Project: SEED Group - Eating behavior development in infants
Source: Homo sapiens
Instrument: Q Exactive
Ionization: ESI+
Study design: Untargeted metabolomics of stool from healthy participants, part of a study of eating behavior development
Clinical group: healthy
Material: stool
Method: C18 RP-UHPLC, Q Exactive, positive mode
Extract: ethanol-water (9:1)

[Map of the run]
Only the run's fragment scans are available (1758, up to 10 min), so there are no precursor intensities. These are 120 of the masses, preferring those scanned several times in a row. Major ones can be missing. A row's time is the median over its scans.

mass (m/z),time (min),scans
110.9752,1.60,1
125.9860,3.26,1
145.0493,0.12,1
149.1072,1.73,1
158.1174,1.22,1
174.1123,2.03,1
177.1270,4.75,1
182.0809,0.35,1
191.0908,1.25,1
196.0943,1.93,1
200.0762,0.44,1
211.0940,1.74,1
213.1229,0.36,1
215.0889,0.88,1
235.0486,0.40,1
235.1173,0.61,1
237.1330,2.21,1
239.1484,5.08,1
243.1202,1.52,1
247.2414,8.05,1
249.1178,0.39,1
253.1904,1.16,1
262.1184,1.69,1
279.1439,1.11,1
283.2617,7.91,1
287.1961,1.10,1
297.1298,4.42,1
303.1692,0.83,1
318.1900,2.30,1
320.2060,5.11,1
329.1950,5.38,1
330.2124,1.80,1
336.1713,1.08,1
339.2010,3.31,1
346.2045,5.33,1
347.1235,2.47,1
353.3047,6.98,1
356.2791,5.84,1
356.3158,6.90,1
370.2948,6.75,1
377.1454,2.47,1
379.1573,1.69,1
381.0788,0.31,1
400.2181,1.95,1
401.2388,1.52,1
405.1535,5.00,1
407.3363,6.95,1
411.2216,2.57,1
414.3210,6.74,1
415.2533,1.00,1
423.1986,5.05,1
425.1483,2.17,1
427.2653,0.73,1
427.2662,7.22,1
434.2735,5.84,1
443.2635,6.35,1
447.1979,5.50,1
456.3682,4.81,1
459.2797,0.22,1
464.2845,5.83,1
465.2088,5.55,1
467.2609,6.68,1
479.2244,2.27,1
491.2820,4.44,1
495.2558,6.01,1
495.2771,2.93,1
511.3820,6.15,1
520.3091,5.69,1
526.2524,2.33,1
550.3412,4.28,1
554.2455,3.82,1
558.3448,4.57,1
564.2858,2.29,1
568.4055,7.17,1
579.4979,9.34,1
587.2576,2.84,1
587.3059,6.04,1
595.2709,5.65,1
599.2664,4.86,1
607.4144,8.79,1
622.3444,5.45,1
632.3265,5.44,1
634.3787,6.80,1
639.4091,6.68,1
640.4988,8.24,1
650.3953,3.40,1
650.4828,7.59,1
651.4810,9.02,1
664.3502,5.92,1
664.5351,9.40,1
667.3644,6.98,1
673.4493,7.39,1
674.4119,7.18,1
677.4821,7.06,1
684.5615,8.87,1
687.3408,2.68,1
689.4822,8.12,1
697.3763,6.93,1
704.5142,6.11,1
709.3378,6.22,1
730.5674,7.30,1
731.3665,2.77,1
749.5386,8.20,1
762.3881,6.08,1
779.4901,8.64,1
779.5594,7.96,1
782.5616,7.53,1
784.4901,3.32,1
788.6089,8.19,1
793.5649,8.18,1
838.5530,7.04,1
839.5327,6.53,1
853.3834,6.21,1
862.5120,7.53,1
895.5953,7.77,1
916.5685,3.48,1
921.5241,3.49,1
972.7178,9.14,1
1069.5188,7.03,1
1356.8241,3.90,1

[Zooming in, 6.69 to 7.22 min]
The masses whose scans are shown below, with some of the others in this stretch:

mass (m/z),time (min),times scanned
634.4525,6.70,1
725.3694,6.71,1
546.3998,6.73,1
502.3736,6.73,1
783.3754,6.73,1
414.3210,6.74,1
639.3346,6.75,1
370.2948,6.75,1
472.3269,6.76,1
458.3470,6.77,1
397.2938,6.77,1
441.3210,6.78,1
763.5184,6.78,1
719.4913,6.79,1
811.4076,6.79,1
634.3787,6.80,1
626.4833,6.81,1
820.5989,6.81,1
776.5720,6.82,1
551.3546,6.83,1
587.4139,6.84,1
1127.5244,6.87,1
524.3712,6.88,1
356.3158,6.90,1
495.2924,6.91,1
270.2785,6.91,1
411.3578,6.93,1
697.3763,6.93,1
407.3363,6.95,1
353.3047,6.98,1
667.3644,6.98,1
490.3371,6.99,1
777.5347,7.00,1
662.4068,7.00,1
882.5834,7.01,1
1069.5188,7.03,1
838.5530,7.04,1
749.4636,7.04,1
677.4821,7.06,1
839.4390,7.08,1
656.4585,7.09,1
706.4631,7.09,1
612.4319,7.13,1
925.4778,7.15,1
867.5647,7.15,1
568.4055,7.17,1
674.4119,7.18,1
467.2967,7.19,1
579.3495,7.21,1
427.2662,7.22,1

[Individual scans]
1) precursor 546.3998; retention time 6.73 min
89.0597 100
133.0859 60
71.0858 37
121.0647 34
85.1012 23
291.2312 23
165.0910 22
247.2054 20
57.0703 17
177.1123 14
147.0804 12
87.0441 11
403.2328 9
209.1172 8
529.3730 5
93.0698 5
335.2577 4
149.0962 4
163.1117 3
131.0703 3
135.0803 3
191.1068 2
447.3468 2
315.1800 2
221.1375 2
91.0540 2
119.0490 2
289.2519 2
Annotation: Tentatively CCCCCCCCCc1ccc(OCCOCCOCCOCCOCCOCCOCCO)cc1 or a related isomer (C29H52O8, [M+NH4]+).
Fragment ions:
- 57.0703: C4H9+
- 71.0858: C5H11+
- 85.1012: C6H13+
- 87.0441: C4H7O2+
- 93.0698: C7H9+
- 121.0647: C8H9O+
- 147.0804: C10H11O+
- 165.0910: C10H13O2+
- 209.1172: C12H17O3+
- 247.2054: C17H27O+
- 291.2312: C19H31O2+
- 403.2328: C20H35O8+
- 529.3730: C29H53O8+
Candidates for C29H52O8 [M+NH4]+, with the chance of each:
- 0.22 CCCCCCCCCc1ccc(OCCOCCOCCOCCOCCOCCOCCO)cc1
- 0.18 CCCCCCC(C)(C)c1ccc(OCCOCCOCCOCCOCCOCCOCCO)cc1
- 0.60 something else

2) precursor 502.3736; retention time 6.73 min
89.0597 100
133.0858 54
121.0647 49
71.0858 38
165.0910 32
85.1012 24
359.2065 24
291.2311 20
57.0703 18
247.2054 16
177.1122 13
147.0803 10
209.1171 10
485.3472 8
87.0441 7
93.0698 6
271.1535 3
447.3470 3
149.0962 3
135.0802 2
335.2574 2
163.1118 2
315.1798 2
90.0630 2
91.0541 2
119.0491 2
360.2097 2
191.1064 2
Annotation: C27H52NO7+; most likely C27H48O7 as [M+NH4]+. No structure assigned.
Fragment ions:
- 57.0703: C4H9+
- 71.0858: C5H11+
- 85.1012: C6H13+
- 87.0441: C4H7O2+
- 93.0698: C7H9+
- 121.0647: C8H9O+
- 147.0803: C10H11O+
- 165.0910: C10H13O2+
- 209.1171: C12H17O3+
- 247.2054: C17H27O+
- 359.2065: C18H31O7+
- 485.3472: C27H49O7+
Candidates for C27H48O7 [M+NH4]+, with the chance of each:
- 0.21 CCCCCCC(C)(C)c1ccc(OCCOCCOCCOCCOCCOCCO)cc1
- 0.14 CCCCCCCCCc1ccc(OCCOCCOCCOCCOCCOCCO)cc1
- 0.65 something else

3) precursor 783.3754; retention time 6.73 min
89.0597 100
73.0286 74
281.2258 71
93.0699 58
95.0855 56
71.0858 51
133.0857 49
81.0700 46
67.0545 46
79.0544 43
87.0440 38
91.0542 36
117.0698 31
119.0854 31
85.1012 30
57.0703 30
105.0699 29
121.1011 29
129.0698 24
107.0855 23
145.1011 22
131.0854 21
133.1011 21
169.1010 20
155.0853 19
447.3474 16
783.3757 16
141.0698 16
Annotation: Small ions: 169.1010 C13H13+, 155.0853 C12H11+, 145.1011 C11H13+, 141.0698 C11H9+, 131.0854 C10H11+, 129.0698 C10H9+, 121.1011 C9H13+, 119.0854 C9H11+, 117.0698 C9H9+, 107.0855 C8H11+, 105.0699 C8H9+, 95.0855 C7H11+, 93.0699 C7H9+, 91.0542 C7H7+, 89.0597 C4H9O2+, 87.0440 C4H7O2+, 85.1012 C6H13+, 81.0700 C6H9+, 79.0544 C6H7+, 73.0286 C3H5O2+, 71.0858 C5H11+, 67.0545 C5H7+, 57.0703 C4H9+. Possible markers: 91.0542 (benzyl or tropylium), 89.0597 (polyethylene glycol unit).

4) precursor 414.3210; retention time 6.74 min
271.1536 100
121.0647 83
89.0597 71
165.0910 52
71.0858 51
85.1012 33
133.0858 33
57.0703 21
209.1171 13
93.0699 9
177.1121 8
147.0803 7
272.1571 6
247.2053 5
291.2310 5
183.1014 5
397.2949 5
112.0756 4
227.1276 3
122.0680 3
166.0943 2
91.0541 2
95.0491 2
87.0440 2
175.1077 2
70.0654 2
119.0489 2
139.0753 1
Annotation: Tentatively nonoxynol 4, CCCCCCCCCc1ccc(OCCOCCOCCOCCO)cc1 or a related isomer (C23H40O5, [M+NH4]+).
Fragment ions:
- 57.0703: C4H9+
- 71.0858: C5H11+
- 85.1012: C6H13+
- 93.0699: C7H9+
- 121.0647: C8H9O+
- 147.0803: C10H11O+
- 165.0910: C10H13O2+
- 183.1014: C10H15O3+
- 209.1171: C12H17O3+
- 271.1536: C14H23O5+
- 397.2949: C23H41O5+

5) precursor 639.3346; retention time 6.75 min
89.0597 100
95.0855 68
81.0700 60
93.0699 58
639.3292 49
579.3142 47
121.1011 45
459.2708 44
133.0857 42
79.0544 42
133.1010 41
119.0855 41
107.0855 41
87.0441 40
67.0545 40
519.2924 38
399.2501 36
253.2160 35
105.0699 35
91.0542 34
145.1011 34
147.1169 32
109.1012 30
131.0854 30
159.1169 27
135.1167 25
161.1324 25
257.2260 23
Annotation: Neutral losses: C2H4O2 to 579.3142, C6H12O6 to 459.2708. Small ions: 161.1324 C12H17+, 159.1169 C12H15+, 147.1169 C11H15+, 145.1011 C11H13+, 135.1167 C10H15+, 131.0854 C10H11+, 121.1011 C9H13+, 119.0855 C9H11+, 109.1012 C8H13+, 107.0855 C8H11+, 105.0699 C8H9+, 95.0855 C7H11+, 93.0699 C7H9+, 91.0542 C7H7+, 89.0597 C4H9O2+, 87.0441 C4H7O2+, 81.0700 C6H9+, 79.0544 C6H7+, 67.0545 C5H7+. Possible markers: 91.0542 (benzyl or tropylium), 89.0597 (polyethylene glycol unit). Tentative formulas, best first: C31H52NaO12+ 0.27.

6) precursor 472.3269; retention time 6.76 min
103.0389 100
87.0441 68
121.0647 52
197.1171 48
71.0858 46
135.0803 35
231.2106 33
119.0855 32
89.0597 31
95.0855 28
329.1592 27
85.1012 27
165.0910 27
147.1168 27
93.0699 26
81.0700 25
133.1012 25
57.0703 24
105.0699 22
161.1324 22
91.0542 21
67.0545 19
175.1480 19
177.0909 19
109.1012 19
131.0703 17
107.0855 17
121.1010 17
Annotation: Tentatively CCCCCCCCCc1ccc(OCCOCCOCCOCCOCC(=O)O)cc1 or a related isomer (C25H42O7, [M+NH4]+).
Fragment ions:
- 57.0703: C4H9+
- 67.0545: C5H7+
- 71.0858: C5H11+
- 81.0700: C6H9+
- 85.1012: C6H13+
- 87.0441: C4H7O2+
- 91.0542: C7H7+
- 93.0699: C7H9+
- 95.0855: C7H11+
- 103.0389: C4H7O3+
- 105.0699: C8H9+
- 107.0855: C8H11+
- 109.1012: C8H13+
- 119.0855: C9H11+
- 121.0647: C8H9O+
- 121.1010: C9H13+
- 131.0703: C6H11O3+
- 135.0803: C9H11O+
- 147.1168: C11H15+
- 161.1324: C12H17+
- 165.0910: C10H13O2+
- 175.1480: C13H19+
- 177.0909: C11H13O2+
- 197.1171: C11H17O3+
- 231.2106: C17H27+
- 329.1592: C16H25O7+
Candidates for C25H42O7 [M+NH4]+, with the chance of each:
- 0.21 CCCCCCCCCc1ccc(OCCOCCOCCOCCOCC(=O)O)cc1
- 0.09 CCC(C)CCC(CC)c1ccc(OCCOCCOCCOCCOCC(=O)O)cc1
- 0.05 CCCCCCC(C)(C)c1ccc(OCCOCCOCCOCCOCC(=O)O)cc1 (in silico)
- 0.65 something else

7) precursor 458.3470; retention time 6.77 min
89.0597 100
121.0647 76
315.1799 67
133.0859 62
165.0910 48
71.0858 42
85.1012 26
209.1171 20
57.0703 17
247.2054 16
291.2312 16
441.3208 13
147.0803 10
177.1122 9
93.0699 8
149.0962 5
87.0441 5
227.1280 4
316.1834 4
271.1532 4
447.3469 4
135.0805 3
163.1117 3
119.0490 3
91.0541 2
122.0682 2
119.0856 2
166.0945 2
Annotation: C25H48NO6+; most likely C25H44O6 as [M+NH4]+. No structure assigned.
Fragment ions:
- 57.0703: C4H9+
- 71.0858: C5H11+
- 85.1012: C6H13+
- 87.0441: C4H7O2+
- 93.0699: C7H9+
- 121.0647: C8H9O+
- 147.0803: C10H11O+
- 149.0962: C10H13O+
- 165.0910: C10H13O2+
- 209.1171: C12H17O3+
- 227.1280: C12H19O4+
- 247.2054: C17H27O+
- 315.1799: C16H27O6+
- 441.3208: C25H45O6+
Candidates for C25H44O6 [M+NH4]+, with the chance of each:
- 0.28 CCCCCCC(C)(C)c1ccc(OCCOCCOCCOCCOCCO)cc1
- 0.14 CCCCCCCCCc1ccc(OCCOCCOCCOCCOCCO)cc1
- 0.58 something else

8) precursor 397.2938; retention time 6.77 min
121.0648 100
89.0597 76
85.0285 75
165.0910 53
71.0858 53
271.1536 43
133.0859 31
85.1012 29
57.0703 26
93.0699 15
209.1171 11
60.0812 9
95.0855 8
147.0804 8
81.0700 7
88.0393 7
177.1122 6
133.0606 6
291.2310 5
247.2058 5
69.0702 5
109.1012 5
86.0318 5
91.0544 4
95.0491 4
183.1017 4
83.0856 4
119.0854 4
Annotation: Comes out with scan 4, and together they fit one molecule, C23H40O5, as [M+NH4]+ there and [M+H]+ here. Tentatively nonoxynol 4, CCCCCCCCCc1ccc(OCCOCCOCCOCCO)cc1 or a related isomer (C23H40O5, [M+H]+).
Fragment ions:
- 57.0703: C4H9+
- 69.0702: C5H9+
- 71.0858: C5H11+
- 81.0700: C6H9+
- 85.0285: C4H5O2+
- 85.1012: C6H13+
- 91.0544: C7H7+
- 93.0699: C7H9+
- 95.0855: C7H11+
- 109.1012: C8H13+
- 121.0648: C8H9O+
- 147.0804: C10H11O+
- 165.0910: C10H13O2+
- 209.1171: C12H17O3+
- 247.2058: C17H27O+
- 271.1536: C14H23O5+
- 291.2310: C19H31O2+
Candidates for C23H40O5 [M+H]+, with the chance of each:
- 0.38 nonoxynol 4, CCCCCCCCCc1ccc(OCCOCCOCCOCCO)cc1
- 0.09 CCCCCCC(C)(C)c1ccc(OCCOCCOCCOCCO)cc1
- 0.53 something else

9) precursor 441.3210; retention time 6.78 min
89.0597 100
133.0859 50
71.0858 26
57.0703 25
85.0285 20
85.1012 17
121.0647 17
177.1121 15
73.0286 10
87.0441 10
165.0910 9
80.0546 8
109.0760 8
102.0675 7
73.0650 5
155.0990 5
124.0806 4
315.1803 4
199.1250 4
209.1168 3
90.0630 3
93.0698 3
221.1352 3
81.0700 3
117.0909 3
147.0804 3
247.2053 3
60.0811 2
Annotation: Appears at about the same time as scan 7, and together they fit one molecule, C25H44O6, as [M+NH4]+ there and [M+H]+ here. Tentatively CCCCCCCCCc1ccc(OCCOCCOCCOCCOCCO)cc1 or a related isomer (C25H44O6, [M+H]+).
Fragment ions:
- 57.0703: C4H9+
- 71.0858: C5H11+
- 73.0286: C3H5O2+
- 73.0650: C4H9O+
- 85.0285: C4H5O2+
- 85.1012: C6H13+
- 87.0441: C4H7O2+
- 121.0647: C8H9O+
- 165.0910: C10H13O2+
- 315.1803: C16H27O6+
Candidates for C25H44O6 [M+H]+, with the chance of each:
- 0.27 CCCCCCCCCc1ccc(OCCOCCOCCOCCOCCO)cc1
- 0.14 CCCCCCC(C)(C)c1ccc(OCCOCCOCCOCCOCCO)cc1
- 0.59 something else

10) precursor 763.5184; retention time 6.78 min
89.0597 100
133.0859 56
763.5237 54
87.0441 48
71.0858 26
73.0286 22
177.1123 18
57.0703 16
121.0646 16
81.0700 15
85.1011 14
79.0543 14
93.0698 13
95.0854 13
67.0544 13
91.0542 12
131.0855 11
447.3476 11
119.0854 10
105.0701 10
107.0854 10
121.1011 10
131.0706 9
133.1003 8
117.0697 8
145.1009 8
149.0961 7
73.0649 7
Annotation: Small ions: 149.0961 C10H13O+, 145.1009 C11H13+, 131.0855 C10H11+, 131.0706 C6H11O3+, 121.1011 C9H13+, 121.0646 C8H9O+, 119.0854 C9H11+, 117.0697 C9H9+, 107.0854 C8H11+, 105.0701 C8H9+, 95.0854 C7H11+, 93.0698 C7H9+, 91.0542 C7H7+, 89.0597 C4H9O2+, 87.0441 C4H7O2+, 85.1011 C6H13+, 81.0700 C6H9+, 79.0543 C6H7+, 73.0649 C4H9O+, 73.0286 C3H5O2+, 71.0858 C5H11+, 67.0544 C5H7+, 57.0703 C4H9+. Possible markers: 89.0597 (polyethylene glycol unit).

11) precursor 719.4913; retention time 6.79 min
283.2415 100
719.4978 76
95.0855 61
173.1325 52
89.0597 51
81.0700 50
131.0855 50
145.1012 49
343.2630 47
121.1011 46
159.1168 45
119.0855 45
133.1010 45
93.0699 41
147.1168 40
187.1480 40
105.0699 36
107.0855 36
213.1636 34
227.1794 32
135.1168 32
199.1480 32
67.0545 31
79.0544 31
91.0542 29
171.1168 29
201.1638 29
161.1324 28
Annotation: Small ions: 173.1325 C13H17+, 171.1168 C13H15+, 161.1324 C12H17+, 159.1168 C12H15+, 147.1168 C11H15+, 145.1012 C11H13+, 135.1168 C10H15+, 131.0855 C10H11+, 121.1011 C9H13+, 119.0855 C9H11+, 107.0855 C8H11+, 105.0699 C8H9+, 95.0855 C7H11+, 93.0699 C7H9+, 91.0542 C7H7+, 89.0597 C4H9O2+, 81.0700 C6H9+, 79.0544 C6H7+, 67.0545 C5H7+. Possible markers: 91.0542 (benzyl or tropylium), 89.0597 (polyethylene glycol unit). Tentative formulas, best first: C38H71O12+ 0.33.

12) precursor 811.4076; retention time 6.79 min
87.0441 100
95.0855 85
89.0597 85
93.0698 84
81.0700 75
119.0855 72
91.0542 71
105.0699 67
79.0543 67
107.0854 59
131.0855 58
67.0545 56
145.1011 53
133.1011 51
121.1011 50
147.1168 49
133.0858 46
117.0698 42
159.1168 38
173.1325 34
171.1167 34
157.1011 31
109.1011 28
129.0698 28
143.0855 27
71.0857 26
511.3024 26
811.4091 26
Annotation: C39H64NaO16+; most likely C39H64O16 as [M+Na]+. No structure assigned. Another ion of the same compound would help confirm this.
Fragment ions:
- 67.0545: C5H7+
- 71.0857: C5H11+
- 79.0543: C6H7+
- 81.0700: C6H9+
- 87.0441: C4H7O2+
- 89.0597: C4H9O2+
- 91.0542: C7H7+
- 93.0698: C7H9+
- 95.0855: C7H11+
- 105.0699: C8H9+
- 107.0854: C8H11+
- 109.1011: C8H13+
- 117.0698: C9H9+
- 119.0855: C9H11+
- 121.1011: C9H13+
- 129.0698: C10H9+
- 131.0855: C10H11+
- 143.0855: C11H11+
- 145.1011: C11H13+
- 147.1168: C11H15+
- 157.1011: C12H13+
- 159.1168: C12H15+
- 171.1167: C13H15+
- 173.1325: C13H17+
- 511.3024: C29H44NaO6+
- 811.4091: C39H64NaO16+ (precursor)

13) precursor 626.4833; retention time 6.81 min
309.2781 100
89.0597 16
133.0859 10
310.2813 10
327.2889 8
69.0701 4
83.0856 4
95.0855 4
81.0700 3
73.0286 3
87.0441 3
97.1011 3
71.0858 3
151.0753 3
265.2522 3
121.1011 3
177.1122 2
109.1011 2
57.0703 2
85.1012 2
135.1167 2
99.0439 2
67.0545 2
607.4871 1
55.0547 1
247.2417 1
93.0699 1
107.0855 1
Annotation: C32H68NO10+; most likely C32H64O10 as [M+NH4]+. No structure assigned.
Fragment ions:
- 69.0701: C5H9+
- 89.0597: C4H9O2+
- 309.2781: C20H37O2+
- 327.2889: C20H39O3+

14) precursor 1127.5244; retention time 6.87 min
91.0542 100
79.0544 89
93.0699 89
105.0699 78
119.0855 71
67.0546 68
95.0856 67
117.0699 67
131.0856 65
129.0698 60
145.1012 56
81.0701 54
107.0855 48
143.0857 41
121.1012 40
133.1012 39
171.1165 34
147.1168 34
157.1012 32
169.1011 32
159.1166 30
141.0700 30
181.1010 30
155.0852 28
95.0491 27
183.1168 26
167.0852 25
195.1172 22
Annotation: Formula C55H82O24 ([M+H]+), rings plus double bonds: 15. No structure assigned.
Fragment ions:
- 67.0546: C5H7+
- 79.0544: C6H7+
- 81.0701: C6H9+
- 91.0542: C7H7+
- 93.0699: C7H9+
- 95.0491: C6H7O+
- 95.0856: C7H11+
- 105.0699: C8H9+
- 107.0855: C8H11+
- 117.0699: C9H9+
- 119.0855: C9H11+
- 121.1012: C9H13+
- 129.0698: C10H9+
- 131.0856: C10H11+
- 141.0700: C11H9+
- 143.0857: C11H11+
- 145.1012: C11H13+
- 147.1168: C11H15+
- 155.0852: C12H11+
- 157.1012: C12H13+
- 159.1166: C12H15+
- 167.0852: C13H11+
- 169.1011: C13H13+
- 171.1165: C13H15+
- 181.1010: C14H13+
- 183.1168: C14H15+
- 195.1172: C15H15+

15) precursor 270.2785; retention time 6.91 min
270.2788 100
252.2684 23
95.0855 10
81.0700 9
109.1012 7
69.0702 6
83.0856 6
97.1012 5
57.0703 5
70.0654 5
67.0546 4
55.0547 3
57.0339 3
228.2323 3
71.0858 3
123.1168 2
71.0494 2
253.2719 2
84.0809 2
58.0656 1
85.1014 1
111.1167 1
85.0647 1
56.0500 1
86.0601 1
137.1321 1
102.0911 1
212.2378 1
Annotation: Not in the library, but it fragments like a known compound (CCCCCCCCCCCCCC(=O)CN) offset by +28.0313 = +C2H4. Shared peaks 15, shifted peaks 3. That gives C17H35NO ([M+H]+). Suggests C2H4 more (chain two carbons longer, or two methyls). The link is tentative.
Fragment ions:
- 55.0547: C4H7+
- 56.0500: C3H6N+
- 57.0703: C4H9+
- 67.0546: C5H7+
- 69.0702: C5H9+
- 70.0654: C4H8N+
- 71.0494: C4H7O+
- 71.0858: C5H11+
- 81.0700: C6H9+
- 83.0856: C6H11+
- 84.0809: C5H10N+
- 85.1014: C6H13+
- 95.0855: C7H11+
- 97.1012: C7H13+
- 109.1012: C8H13+
- 111.1167: C8H15+
- 123.1168: C9H15+
- 137.1321: C10H17+
- 212.2378: C14H30N+
- 252.2684: C17H34N+
- 270.2788: C17H36NO+ (precursor)

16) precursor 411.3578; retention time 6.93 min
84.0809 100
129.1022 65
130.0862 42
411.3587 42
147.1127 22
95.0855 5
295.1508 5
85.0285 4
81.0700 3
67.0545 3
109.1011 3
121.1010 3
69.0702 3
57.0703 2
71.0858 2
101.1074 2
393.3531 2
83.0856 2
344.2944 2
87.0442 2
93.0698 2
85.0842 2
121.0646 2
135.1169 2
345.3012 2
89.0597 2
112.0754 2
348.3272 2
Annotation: C24H47N2O3+; most likely C24H46N2O3 as [M+H]+. No structure assigned.
Fragment ions:
- 84.0809: C5H10N+
- 85.0285: C4H5O2+
- 95.0855: C7H11+
- 129.1022: C6H13N2O+
- 130.0862: C6H12NO2+
- 147.1127: C6H15N2O2+
- 411.3587: C24H47N2O3+ (precursor)

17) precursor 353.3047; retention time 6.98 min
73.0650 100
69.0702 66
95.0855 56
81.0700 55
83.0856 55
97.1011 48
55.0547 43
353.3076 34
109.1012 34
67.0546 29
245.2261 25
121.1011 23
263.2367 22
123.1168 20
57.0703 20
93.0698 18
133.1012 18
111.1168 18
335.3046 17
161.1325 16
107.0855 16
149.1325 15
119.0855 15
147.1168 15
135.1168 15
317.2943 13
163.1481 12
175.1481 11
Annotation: Composition C22H41O3+; not identified further.
Fragment ions:
- 55.0547: C4H7+
- 57.0703: C4H9+
- 67.0546: C5H7+
- 69.0702: C5H9+
- 73.0650: C4H9O+
- 81.0700: C6H9+
- 83.0856: C6H11+
- 93.0698: C7H9+
- 95.0855: C7H11+
- 97.1011: C7H13+
- 107.0855: C8H11+
- 109.1012: C8H13+
- 111.1168: C8H15+
- 119.0855: C9H11+
- 121.1011: C9H13+
- 123.1168: C9H15+
- 135.1168: C10H15+
- 147.1168: C11H15+
- 149.1325: C11H17+
- 161.1325: C12H17+
- 163.1481: C12H19+
- 175.1481: C13H19+
- 263.2367: C18H31O+
- 353.3076: C22H41O3+ (precursor)

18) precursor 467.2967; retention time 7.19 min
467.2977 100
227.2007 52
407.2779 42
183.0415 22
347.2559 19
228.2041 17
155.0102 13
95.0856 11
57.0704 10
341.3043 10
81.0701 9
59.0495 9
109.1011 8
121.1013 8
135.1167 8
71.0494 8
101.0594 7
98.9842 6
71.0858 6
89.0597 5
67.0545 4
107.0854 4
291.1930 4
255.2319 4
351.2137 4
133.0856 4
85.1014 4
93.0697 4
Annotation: C24H44NaO7+; most likely C24H44O7 as [M+Na]+. No structure assigned.
Fragment ions:
- 57.0704: C4H9+
- 59.0495: C3H7O+
- 67.0545: C5H7+
- 71.0494: C4H7O+
- 71.0858: C5H11+
- 81.0701: C6H9+
- 85.1014: C6H13+
- 93.0697: C7H9+
- 95.0856: C7H11+
- 101.0594: C5H9O2+
- 107.0854: C8H11+
- 109.1011: C8H13+
- 121.1013: C9H13+
- 135.1167: C10H15+
- 227.2007: C14H27O2+
- 255.2319: C16H31O2+
- 291.1930: C16H28NaO3+
- 341.3043: C21H41O3+
- 347.2559: C20H36NaO3+
- 351.2137: C18H32NaO5+
- 467.2977: C24H44NaO7+ (precursor)

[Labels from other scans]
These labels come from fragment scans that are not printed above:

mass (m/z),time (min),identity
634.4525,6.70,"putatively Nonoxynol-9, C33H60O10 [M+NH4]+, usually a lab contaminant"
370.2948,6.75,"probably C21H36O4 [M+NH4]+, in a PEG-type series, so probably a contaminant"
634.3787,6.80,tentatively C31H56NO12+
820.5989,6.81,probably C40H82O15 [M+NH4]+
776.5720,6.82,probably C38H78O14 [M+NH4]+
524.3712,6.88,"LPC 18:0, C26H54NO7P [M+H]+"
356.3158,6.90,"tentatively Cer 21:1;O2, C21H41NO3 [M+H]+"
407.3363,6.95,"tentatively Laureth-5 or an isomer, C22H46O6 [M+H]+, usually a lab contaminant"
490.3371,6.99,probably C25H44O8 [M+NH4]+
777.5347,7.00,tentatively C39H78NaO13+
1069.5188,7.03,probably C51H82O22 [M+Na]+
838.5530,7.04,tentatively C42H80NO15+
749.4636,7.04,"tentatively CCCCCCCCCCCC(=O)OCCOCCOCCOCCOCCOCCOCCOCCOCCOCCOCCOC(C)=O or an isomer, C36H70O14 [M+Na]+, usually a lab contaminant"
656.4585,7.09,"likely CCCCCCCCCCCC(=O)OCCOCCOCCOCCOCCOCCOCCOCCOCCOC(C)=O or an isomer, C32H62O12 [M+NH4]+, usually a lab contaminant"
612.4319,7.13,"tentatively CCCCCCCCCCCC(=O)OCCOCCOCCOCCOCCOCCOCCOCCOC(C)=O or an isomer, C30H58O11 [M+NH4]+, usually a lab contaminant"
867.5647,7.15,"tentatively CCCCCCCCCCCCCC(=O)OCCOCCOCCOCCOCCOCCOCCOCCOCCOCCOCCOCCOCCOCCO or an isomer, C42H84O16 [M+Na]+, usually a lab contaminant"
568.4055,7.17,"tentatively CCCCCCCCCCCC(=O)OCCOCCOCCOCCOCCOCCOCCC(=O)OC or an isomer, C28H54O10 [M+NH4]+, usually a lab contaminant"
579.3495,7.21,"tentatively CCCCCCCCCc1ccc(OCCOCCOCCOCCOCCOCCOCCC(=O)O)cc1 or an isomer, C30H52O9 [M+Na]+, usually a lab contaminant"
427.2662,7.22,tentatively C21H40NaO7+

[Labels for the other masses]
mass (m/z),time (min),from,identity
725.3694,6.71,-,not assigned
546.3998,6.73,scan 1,"tentatively CCCCCCCCCc1ccc(OCCOCCOCCOCCOCCOCCOCCO)cc1 or an isomer, C29H52O8 [M+NH4]+, usually a lab contaminant"
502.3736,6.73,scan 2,"probably C27H48O7 [M+NH4]+, in a PEG-type series, so probably a contaminant"
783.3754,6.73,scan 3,not assigned
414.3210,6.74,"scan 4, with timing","probably [M+NH4]+ of the molecule that gives 397.2938 (tentatively nonoxynol 4 or an isomer), usually a lab contaminant"
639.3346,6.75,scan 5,not assigned
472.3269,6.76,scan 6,"tentatively CCCCCCCCCc1ccc(OCCOCCOCCOCCOCC(=O)O)cc1 or an isomer, C25H42O7 [M+NH4]+, usually a lab contaminant"
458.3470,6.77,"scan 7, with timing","probably [M+NH4]+ of the molecule that gives 441.3210 (tentatively CCCCCCCCCc1ccc(OCCOCCOCCOCCOCCO)cc1 or an isomer), usually a lab contaminant"
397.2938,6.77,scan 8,"tentatively nonoxynol 4 or an isomer, C23H40O5 [M+H]+, usually a lab contaminant"
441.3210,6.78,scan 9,"tentatively CCCCCCCCCc1ccc(OCCOCCOCCOCCOCCO)cc1 or an isomer, C25H44O6 [M+H]+, usually a lab contaminant"
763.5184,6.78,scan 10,not assigned
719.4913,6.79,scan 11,not assigned
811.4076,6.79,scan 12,probably C39H64O16 [M+Na]+
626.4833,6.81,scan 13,probably C32H64O10 [M+NH4]+
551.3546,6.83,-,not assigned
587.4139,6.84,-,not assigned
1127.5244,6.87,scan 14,probably C55H82O24 [M+H]+
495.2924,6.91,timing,probably [M+Na]+ of the molecule that gives 490.3371 (C25H44O8)
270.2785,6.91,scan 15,probably C17H35NO [M+H]+
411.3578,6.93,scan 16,probably C24H46N2O3 [M+H]+
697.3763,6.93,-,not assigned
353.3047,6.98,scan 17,C22H41O3+
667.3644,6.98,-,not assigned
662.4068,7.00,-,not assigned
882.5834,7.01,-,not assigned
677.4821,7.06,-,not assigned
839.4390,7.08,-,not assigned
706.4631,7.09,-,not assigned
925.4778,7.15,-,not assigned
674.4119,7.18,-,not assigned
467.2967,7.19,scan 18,probably C24H44O7 [M+Na]+

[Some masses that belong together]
- At 6.77 min, 2 masses probably come from one molecule, tentatively nonoxynol 4 or an isomer (C23H40O5), usually a lab contaminant: 397.2938 [M+H]+ and 414.3210 [M+NH4]+.
- At 6.78 min, 2 masses probably come from one molecule, tentatively CCCCCCCCCc1ccc(OCCOCCOCCOCCOCCO)cc1 or an isomer (C25H44O6), usually a lab contaminant: 441.3210 [M+H]+ and 458.3470 [M+NH4]+.
- At 6.99 min, 2 masses probably come from one molecule, C25H44O8: 490.3371 [M+NH4]+ and 495.2924 [M+Na]+.